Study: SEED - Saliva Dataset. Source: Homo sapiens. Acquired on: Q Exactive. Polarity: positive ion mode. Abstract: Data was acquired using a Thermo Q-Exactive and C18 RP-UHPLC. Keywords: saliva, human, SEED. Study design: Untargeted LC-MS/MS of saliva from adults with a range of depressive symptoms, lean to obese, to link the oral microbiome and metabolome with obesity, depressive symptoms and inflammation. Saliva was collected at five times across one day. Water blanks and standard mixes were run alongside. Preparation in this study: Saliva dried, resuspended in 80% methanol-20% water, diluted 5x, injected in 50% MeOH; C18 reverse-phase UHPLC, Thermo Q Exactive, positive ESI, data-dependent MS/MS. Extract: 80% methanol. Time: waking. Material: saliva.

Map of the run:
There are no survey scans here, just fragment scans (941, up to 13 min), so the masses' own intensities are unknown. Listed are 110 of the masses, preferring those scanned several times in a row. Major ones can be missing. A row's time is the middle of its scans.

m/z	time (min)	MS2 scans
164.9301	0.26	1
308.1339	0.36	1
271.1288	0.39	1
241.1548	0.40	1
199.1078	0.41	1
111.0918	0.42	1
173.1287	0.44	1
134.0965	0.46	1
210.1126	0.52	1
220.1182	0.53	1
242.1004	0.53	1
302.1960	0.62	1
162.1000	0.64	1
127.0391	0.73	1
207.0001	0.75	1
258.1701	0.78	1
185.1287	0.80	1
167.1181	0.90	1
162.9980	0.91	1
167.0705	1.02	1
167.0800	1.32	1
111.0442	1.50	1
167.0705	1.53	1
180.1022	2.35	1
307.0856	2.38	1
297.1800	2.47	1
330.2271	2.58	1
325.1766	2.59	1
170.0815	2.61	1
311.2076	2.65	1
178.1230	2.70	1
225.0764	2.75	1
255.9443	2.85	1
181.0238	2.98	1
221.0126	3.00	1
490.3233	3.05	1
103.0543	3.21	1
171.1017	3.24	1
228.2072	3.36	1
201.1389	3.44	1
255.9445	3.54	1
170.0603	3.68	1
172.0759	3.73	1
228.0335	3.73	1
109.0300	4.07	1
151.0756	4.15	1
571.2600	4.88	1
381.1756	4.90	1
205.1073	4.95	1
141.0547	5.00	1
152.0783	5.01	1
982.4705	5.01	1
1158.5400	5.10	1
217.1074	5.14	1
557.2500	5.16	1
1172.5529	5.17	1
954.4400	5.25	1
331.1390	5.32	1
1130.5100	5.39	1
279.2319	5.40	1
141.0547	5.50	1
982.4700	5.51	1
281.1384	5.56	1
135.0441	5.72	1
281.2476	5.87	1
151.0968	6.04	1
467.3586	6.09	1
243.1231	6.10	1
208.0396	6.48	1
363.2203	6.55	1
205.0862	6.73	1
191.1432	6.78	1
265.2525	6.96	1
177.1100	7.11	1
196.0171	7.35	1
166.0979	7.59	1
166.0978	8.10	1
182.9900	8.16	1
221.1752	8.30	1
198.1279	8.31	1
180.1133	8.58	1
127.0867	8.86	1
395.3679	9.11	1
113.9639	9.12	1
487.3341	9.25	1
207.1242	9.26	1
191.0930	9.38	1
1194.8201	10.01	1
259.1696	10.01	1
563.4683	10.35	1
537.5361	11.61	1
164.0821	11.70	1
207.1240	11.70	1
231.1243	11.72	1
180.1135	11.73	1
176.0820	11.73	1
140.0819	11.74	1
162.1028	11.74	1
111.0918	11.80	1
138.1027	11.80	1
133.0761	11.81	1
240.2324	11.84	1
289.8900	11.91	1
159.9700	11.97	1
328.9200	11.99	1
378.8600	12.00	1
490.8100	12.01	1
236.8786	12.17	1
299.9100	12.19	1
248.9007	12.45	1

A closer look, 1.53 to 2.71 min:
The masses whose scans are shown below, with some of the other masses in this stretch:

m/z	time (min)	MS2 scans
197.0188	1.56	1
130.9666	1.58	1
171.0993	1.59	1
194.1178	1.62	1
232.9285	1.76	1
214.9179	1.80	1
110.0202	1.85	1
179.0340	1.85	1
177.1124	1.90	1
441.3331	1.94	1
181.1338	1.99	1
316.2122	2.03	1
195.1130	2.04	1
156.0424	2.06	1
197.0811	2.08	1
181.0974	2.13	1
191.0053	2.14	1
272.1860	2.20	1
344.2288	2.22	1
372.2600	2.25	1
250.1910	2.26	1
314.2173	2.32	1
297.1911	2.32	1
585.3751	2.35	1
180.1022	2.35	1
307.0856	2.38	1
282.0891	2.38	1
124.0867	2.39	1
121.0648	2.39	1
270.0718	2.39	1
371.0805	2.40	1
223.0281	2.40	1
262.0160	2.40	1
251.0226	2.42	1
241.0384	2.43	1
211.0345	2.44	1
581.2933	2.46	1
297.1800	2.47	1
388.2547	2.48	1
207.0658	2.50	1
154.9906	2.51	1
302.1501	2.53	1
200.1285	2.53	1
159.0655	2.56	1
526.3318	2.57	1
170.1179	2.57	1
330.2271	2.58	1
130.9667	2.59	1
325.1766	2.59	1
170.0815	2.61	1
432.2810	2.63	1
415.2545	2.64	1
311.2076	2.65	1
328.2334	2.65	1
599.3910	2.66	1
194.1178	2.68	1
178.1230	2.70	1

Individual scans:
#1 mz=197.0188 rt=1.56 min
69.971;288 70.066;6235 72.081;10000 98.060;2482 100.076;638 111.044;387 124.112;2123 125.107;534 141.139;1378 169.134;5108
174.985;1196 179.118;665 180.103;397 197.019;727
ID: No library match. Formula: undetermined.

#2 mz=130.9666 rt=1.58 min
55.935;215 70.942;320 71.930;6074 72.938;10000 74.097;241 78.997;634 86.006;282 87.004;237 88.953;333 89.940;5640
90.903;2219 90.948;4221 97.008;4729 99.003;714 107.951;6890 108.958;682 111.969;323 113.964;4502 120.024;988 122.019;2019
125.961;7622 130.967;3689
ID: Likely iron adduct ion: FeC2H5NO2+. Estimated probability 0.97.

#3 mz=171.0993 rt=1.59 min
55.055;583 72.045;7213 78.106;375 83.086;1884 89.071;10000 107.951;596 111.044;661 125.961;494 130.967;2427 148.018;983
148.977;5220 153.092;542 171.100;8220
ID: Tentative composition C7H16NaO3+. Another ion of the same compound would help confirm this. Much of the strong signal is not assigned to this ion.

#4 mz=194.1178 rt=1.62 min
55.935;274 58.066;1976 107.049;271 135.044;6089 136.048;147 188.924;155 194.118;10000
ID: Tentatively (4-carboxyphenyl)methyl-trimethylazanium, C[N+](C)(C)Cc1ccc(C(=O)O)cc1 (C11H16NO2, [M]+). Estimated probability 0.58.
Fragment ions: 58.066: C3H8N+ | 107.049: C7H7O+ | 135.044: C8H7O2+ | 194.118: C11H16NO2+ precursor
Candidates for C11H16NO2 [M]+, with the chance of each: (4-carboxyphenyl)methyl-trimethylazanium, C[N+](C)(C)Cc1ccc(C(=O)O)cc1 0.58 | (3-carboxyphenyl)methyl-trimethylazanium, C[N+](C)(C)Cc1cccc(C(=O)O)c1 0.06 | not listed 0.36

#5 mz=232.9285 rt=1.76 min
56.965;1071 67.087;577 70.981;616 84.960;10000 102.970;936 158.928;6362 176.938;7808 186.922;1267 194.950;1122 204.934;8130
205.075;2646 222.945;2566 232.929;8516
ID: Likely inorganic or metal-containing ion. Estimated probability 0.80.

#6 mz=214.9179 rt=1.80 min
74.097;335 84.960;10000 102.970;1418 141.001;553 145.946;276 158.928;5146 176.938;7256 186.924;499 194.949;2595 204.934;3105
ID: Likely inorganic or metal-containing ion. Estimated probability 0.80.

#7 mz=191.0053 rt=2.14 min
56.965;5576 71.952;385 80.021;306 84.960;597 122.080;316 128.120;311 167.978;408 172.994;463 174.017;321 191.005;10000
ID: Likely inorganic or metal-containing ion. Estimated probability 0.65.

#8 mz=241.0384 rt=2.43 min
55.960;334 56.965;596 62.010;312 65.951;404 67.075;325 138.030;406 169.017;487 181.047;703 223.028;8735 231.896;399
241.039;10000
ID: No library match. Candidate ion formulas, none certain: C7H13O7S+ 0.40. Mass differences fit H2O to 223.028.

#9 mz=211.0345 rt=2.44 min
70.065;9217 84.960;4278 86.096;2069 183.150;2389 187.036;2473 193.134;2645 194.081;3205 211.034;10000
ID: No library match. Formula: undetermined.

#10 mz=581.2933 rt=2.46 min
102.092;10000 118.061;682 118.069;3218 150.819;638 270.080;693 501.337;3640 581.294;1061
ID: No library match. Formula: undetermined. Mass differences fit SO3 to 501.337. Small ions: 102.092 C5H12NO+.

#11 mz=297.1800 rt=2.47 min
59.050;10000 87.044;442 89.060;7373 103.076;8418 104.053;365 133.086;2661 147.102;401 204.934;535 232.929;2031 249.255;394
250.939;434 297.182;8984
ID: Tentative composition C15H25N2O4+. Estimated probability 0.63.
Fragment ions: 59.050: C3H7O+ | 87.044: C4H7O2+ | 103.076: C5H11O2+ | 147.102: C7H15O3+ | 297.182: C15H25N2O4+ precursor

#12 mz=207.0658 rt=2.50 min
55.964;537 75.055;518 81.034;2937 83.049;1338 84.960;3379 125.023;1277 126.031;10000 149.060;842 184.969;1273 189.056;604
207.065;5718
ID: Likely formula C11H10O4 ([M+H]+, ion C11H11O4+). Estimated probability 0.90.
Fragment ions: 81.034: C5H5O+ | 83.049: C5H7O+ | 125.023: C6H5O3+ | 126.031: C6H6O3+• | 149.060: C9H9O2+ | 189.056: C11H9O3+ | 207.065: C11H11O4+ precursor
Candidates for C11H10O4 [M+H]+, with the chance of each: O=c1cc(CCc2ccco2)occ1O (in silico) 0.15 | not listed 0.85

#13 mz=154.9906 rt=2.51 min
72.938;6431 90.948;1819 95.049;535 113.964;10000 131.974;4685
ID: Likely inorganic or metal-containing ion. Estimated probability 0.80.

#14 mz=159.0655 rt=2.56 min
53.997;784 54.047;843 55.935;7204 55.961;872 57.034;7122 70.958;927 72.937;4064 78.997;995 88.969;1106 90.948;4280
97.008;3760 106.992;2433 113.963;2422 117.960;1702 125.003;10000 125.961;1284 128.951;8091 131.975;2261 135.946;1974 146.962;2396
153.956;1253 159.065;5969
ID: Tentative composition C7H11O4+. This scan alone may not settle the call. Much of the strong signal is not assigned to this ion.

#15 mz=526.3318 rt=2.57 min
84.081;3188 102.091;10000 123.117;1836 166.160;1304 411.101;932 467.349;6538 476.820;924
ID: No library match. Candidate ion formulas, none certain: C27H48N3O5S+ 0.22. Small ions: 166.160 C11H20N+, 123.117 C9H15+, 102.091 C5H12NO+, 84.081 C5H10N+.

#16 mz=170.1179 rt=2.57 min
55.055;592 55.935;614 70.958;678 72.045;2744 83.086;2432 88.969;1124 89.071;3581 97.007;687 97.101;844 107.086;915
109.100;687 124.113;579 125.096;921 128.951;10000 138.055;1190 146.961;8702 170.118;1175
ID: The ion is C9H16NO2+. Much of the strong signal is not assigned to this ion.

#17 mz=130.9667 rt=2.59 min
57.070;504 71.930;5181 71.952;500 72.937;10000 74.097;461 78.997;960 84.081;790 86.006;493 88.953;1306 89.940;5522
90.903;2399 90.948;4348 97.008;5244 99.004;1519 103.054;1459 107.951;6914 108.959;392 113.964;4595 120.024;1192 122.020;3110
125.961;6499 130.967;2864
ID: Likely iron adduct ion: FeC2H5NO2+. Estimated probability 0.97.

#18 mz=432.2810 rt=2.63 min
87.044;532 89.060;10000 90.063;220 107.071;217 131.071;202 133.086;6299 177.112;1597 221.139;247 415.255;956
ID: [M+NH4]+ of C18H38O10, probably Nonaethylene glycol, OCCOCCOCCOCCOCCOCCOCCOCCOCCO. Estimated probability 0.88.
Fragment ions: 87.044: C4H7O2+ | 89.060: C4H9O2+ (*CCOCCO) | 133.086: C6H13O3+ (*CCOCCOCCO) | 177.112: C8H17O4+ (*CCOCCOCCOCCO) | 415.255: C18H39O10+
Candidates for C18H38O10 [M+NH4]+, with the chance of each: Nonaethylene glycol, OCCOCCOCCOCCOCCOCCOCCOCCOCCO 0.88 | not listed 0.12

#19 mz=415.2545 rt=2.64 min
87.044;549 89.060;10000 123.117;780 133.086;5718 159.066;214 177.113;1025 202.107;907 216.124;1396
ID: Appears at about the same time as scan 18, and the two masses fit one molecule, C18H38O10, as [M+NH4]+ there and [M+H]+ here. [M+H]+ of C18H38O10, probably Nonaethylene glycol, OCCOCCOCCOCCOCCOCCOCCOCCOCCO. Estimated probability 0.85.
Fragment ions: 87.044: C4H7O2+ | 89.060: C4H9O2+ (*CCOCCO) | 123.117: C9H15+ | 133.086: C6H13O3+ (*CCOCCOCCO) | 177.113: C8H17O4+ (*CCOCCOCCOCCO)
Candidates for C18H38O10 [M+H]+, with the chance of each: Nonaethylene glycol, OCCOCCOCCOCCOCCOCCOCCOCCOCCO 0.85 | not listed 0.15

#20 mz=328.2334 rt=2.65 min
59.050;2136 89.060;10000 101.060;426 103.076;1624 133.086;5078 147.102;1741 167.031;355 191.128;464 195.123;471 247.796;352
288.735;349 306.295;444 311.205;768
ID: Tentatively COCCOCCOCCOCCOCCOCCOC (C14H30O7, [M+NH4]+). Estimated probability 0.59. Likely class: Organooxygen compounds.
Fragment ions: 59.050: C3H7O+ | 89.060: C4H9O2+ | 101.060: C5H9O2+ | 103.076: C5H11O2+ | 133.086: C6H13O3+ | 147.102: C7H15O3+ | 195.123: C8H19O5+
Candidates for C14H30O7 [M+NH4]+, with the chance of each: COCCOCCOCCOCCOCCOCCOC 0.59 | not listed 0.41

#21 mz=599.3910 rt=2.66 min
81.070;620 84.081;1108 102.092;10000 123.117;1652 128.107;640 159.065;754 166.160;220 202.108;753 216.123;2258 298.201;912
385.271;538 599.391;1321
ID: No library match. Candidate ion formulas, none certain: C31H55N2O9+ 0.81. Assuming C31H55N2O9+: assigned product ions: 385.271 C20H37N2O5+, 298.201 C16H28NO4+, 216.123 C10H18NO4+, 202.108 C9H16NO4+, 159.065 C7H11O4+, 128.107 C7H14NO+, 123.117 C9H15+, 102.092 C5H12NO+, 84.081 C5H10N+, 81.070 C6H9+.

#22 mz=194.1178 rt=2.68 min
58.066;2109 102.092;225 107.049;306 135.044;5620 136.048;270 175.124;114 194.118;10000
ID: Tentatively (4-carboxyphenyl)methyl-trimethylazanium, C[N+](C)(C)Cc1ccc(C(=O)O)cc1 (C11H16NO2, [M]+). Estimated probability 0.58.
Fragment ions: 58.066: C3H8N+ | 107.049: C7H7O+ | 135.044: C8H7O2+ | 194.118: C11H16NO2+ precursor
Candidates for C11H16NO2 [M]+, with the chance of each: (4-carboxyphenyl)methyl-trimethylazanium, C[N+](C)(C)Cc1ccc(C(=O)O)cc1 0.58 | (3-carboxyphenyl)methyl-trimethylazanium, C[N+](C)(C)Cc1cccc(C(=O)O)c1 0.06 | not listed 0.36

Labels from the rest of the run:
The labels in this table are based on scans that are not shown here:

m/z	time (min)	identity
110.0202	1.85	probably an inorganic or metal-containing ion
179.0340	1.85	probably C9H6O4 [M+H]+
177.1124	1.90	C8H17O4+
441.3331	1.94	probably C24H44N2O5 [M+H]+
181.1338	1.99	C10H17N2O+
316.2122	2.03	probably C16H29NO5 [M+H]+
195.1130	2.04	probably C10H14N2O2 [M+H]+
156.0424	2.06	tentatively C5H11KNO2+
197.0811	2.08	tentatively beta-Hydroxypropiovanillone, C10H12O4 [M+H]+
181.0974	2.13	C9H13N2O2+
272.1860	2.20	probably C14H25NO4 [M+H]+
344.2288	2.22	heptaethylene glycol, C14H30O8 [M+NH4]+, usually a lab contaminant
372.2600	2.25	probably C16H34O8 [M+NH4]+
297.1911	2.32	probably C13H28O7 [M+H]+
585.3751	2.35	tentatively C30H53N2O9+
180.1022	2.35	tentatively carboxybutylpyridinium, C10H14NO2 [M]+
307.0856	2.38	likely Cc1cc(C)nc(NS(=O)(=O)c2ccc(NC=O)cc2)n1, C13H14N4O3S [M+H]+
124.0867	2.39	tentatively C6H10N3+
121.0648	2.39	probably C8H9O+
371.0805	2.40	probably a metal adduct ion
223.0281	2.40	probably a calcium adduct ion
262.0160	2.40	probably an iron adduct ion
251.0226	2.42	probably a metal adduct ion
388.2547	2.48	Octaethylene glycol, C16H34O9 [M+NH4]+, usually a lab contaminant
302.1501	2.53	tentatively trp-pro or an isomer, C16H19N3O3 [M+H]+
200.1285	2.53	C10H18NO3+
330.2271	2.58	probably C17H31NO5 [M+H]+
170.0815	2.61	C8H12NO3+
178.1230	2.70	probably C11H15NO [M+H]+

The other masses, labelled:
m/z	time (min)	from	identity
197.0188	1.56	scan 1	unassigned
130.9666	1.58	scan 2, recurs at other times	probably an iron adduct ion (perhaps background, or a peak's tail)
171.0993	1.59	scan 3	tentatively C7H16NaO3+ (the spectrum may be mixed)
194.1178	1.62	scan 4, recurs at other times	tentatively (4-carboxyphenyl)methyl-trimethylazanium, C11H16NO2 [M]+, usually a lab contaminant (perhaps background, or a peak's tail)
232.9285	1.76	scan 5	probably an inorganic or metal-containing ion
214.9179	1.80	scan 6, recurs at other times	probably an inorganic or metal-containing ion (perhaps background, or a peak's tail)
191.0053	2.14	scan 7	probably an inorganic or metal-containing ion
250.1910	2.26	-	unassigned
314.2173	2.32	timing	probably [M+NH4]+ of the molecule that gives 297.1911 (C13H28O7)
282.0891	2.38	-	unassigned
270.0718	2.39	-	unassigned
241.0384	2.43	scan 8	unassigned
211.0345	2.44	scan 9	unassigned
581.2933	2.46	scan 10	unassigned
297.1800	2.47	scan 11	tentatively C15H25N2O4+
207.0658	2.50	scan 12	probably C11H10O4 [M+H]+
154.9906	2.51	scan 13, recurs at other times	probably an inorganic or metal-containing ion (perhaps background, or a peak's tail)
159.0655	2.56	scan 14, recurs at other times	tentatively C7H11O4+ (the spectrum may be mixed) (perhaps background, or a peak's tail)
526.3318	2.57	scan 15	unassigned
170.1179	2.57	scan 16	probably C9H16NO2+ (the spectrum may be mixed)
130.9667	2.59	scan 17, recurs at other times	probably an iron adduct ion (perhaps background, or a peak's tail)
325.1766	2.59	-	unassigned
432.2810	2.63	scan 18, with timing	probably [M+NH4]+ of the molecule that gives 415.2545 (likely Nonaethylene glycol), usually a lab contaminant
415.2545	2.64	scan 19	likely Nonaethylene glycol, C18H38O10 [M+H]+, usually a lab contaminant
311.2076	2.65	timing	probably [M+H]+ of the molecule that gives 328.2334 (tentatively COCCOCCOCCOCCOCCOCCOC), usually a lab contaminant
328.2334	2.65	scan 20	tentatively COCCOCCOCCOCCOCCOCCOC, C14H30O7 [M+NH4]+, usually a lab contaminant
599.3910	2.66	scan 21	unassigned
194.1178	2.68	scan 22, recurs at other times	tentatively (4-carboxyphenyl)methyl-trimethylazanium, C11H16NO2 [M]+, usually a lab contaminant (perhaps background, or a peak's tail)

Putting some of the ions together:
- At 2.32 min, 2 masses probably come from one molecule, C13H28O7: 297.1911 [M+H]+ and 314.2173 [M+NH4]+.
- At 2.64 min, 2 masses probably come from one molecule, likely Nonaethylene glycol (C18H38O10), usually a lab contaminant: 415.2545 [M+H]+ and 432.2810 [M+NH4]+.
- At 2.65 min, 2 masses probably come from one molecule, tentatively COCCOCCOCCOCCOCCOCCOC (C14H30O7), usually a lab contaminant: 328.2334 [M+NH4]+ and 311.2076 [M+H]+.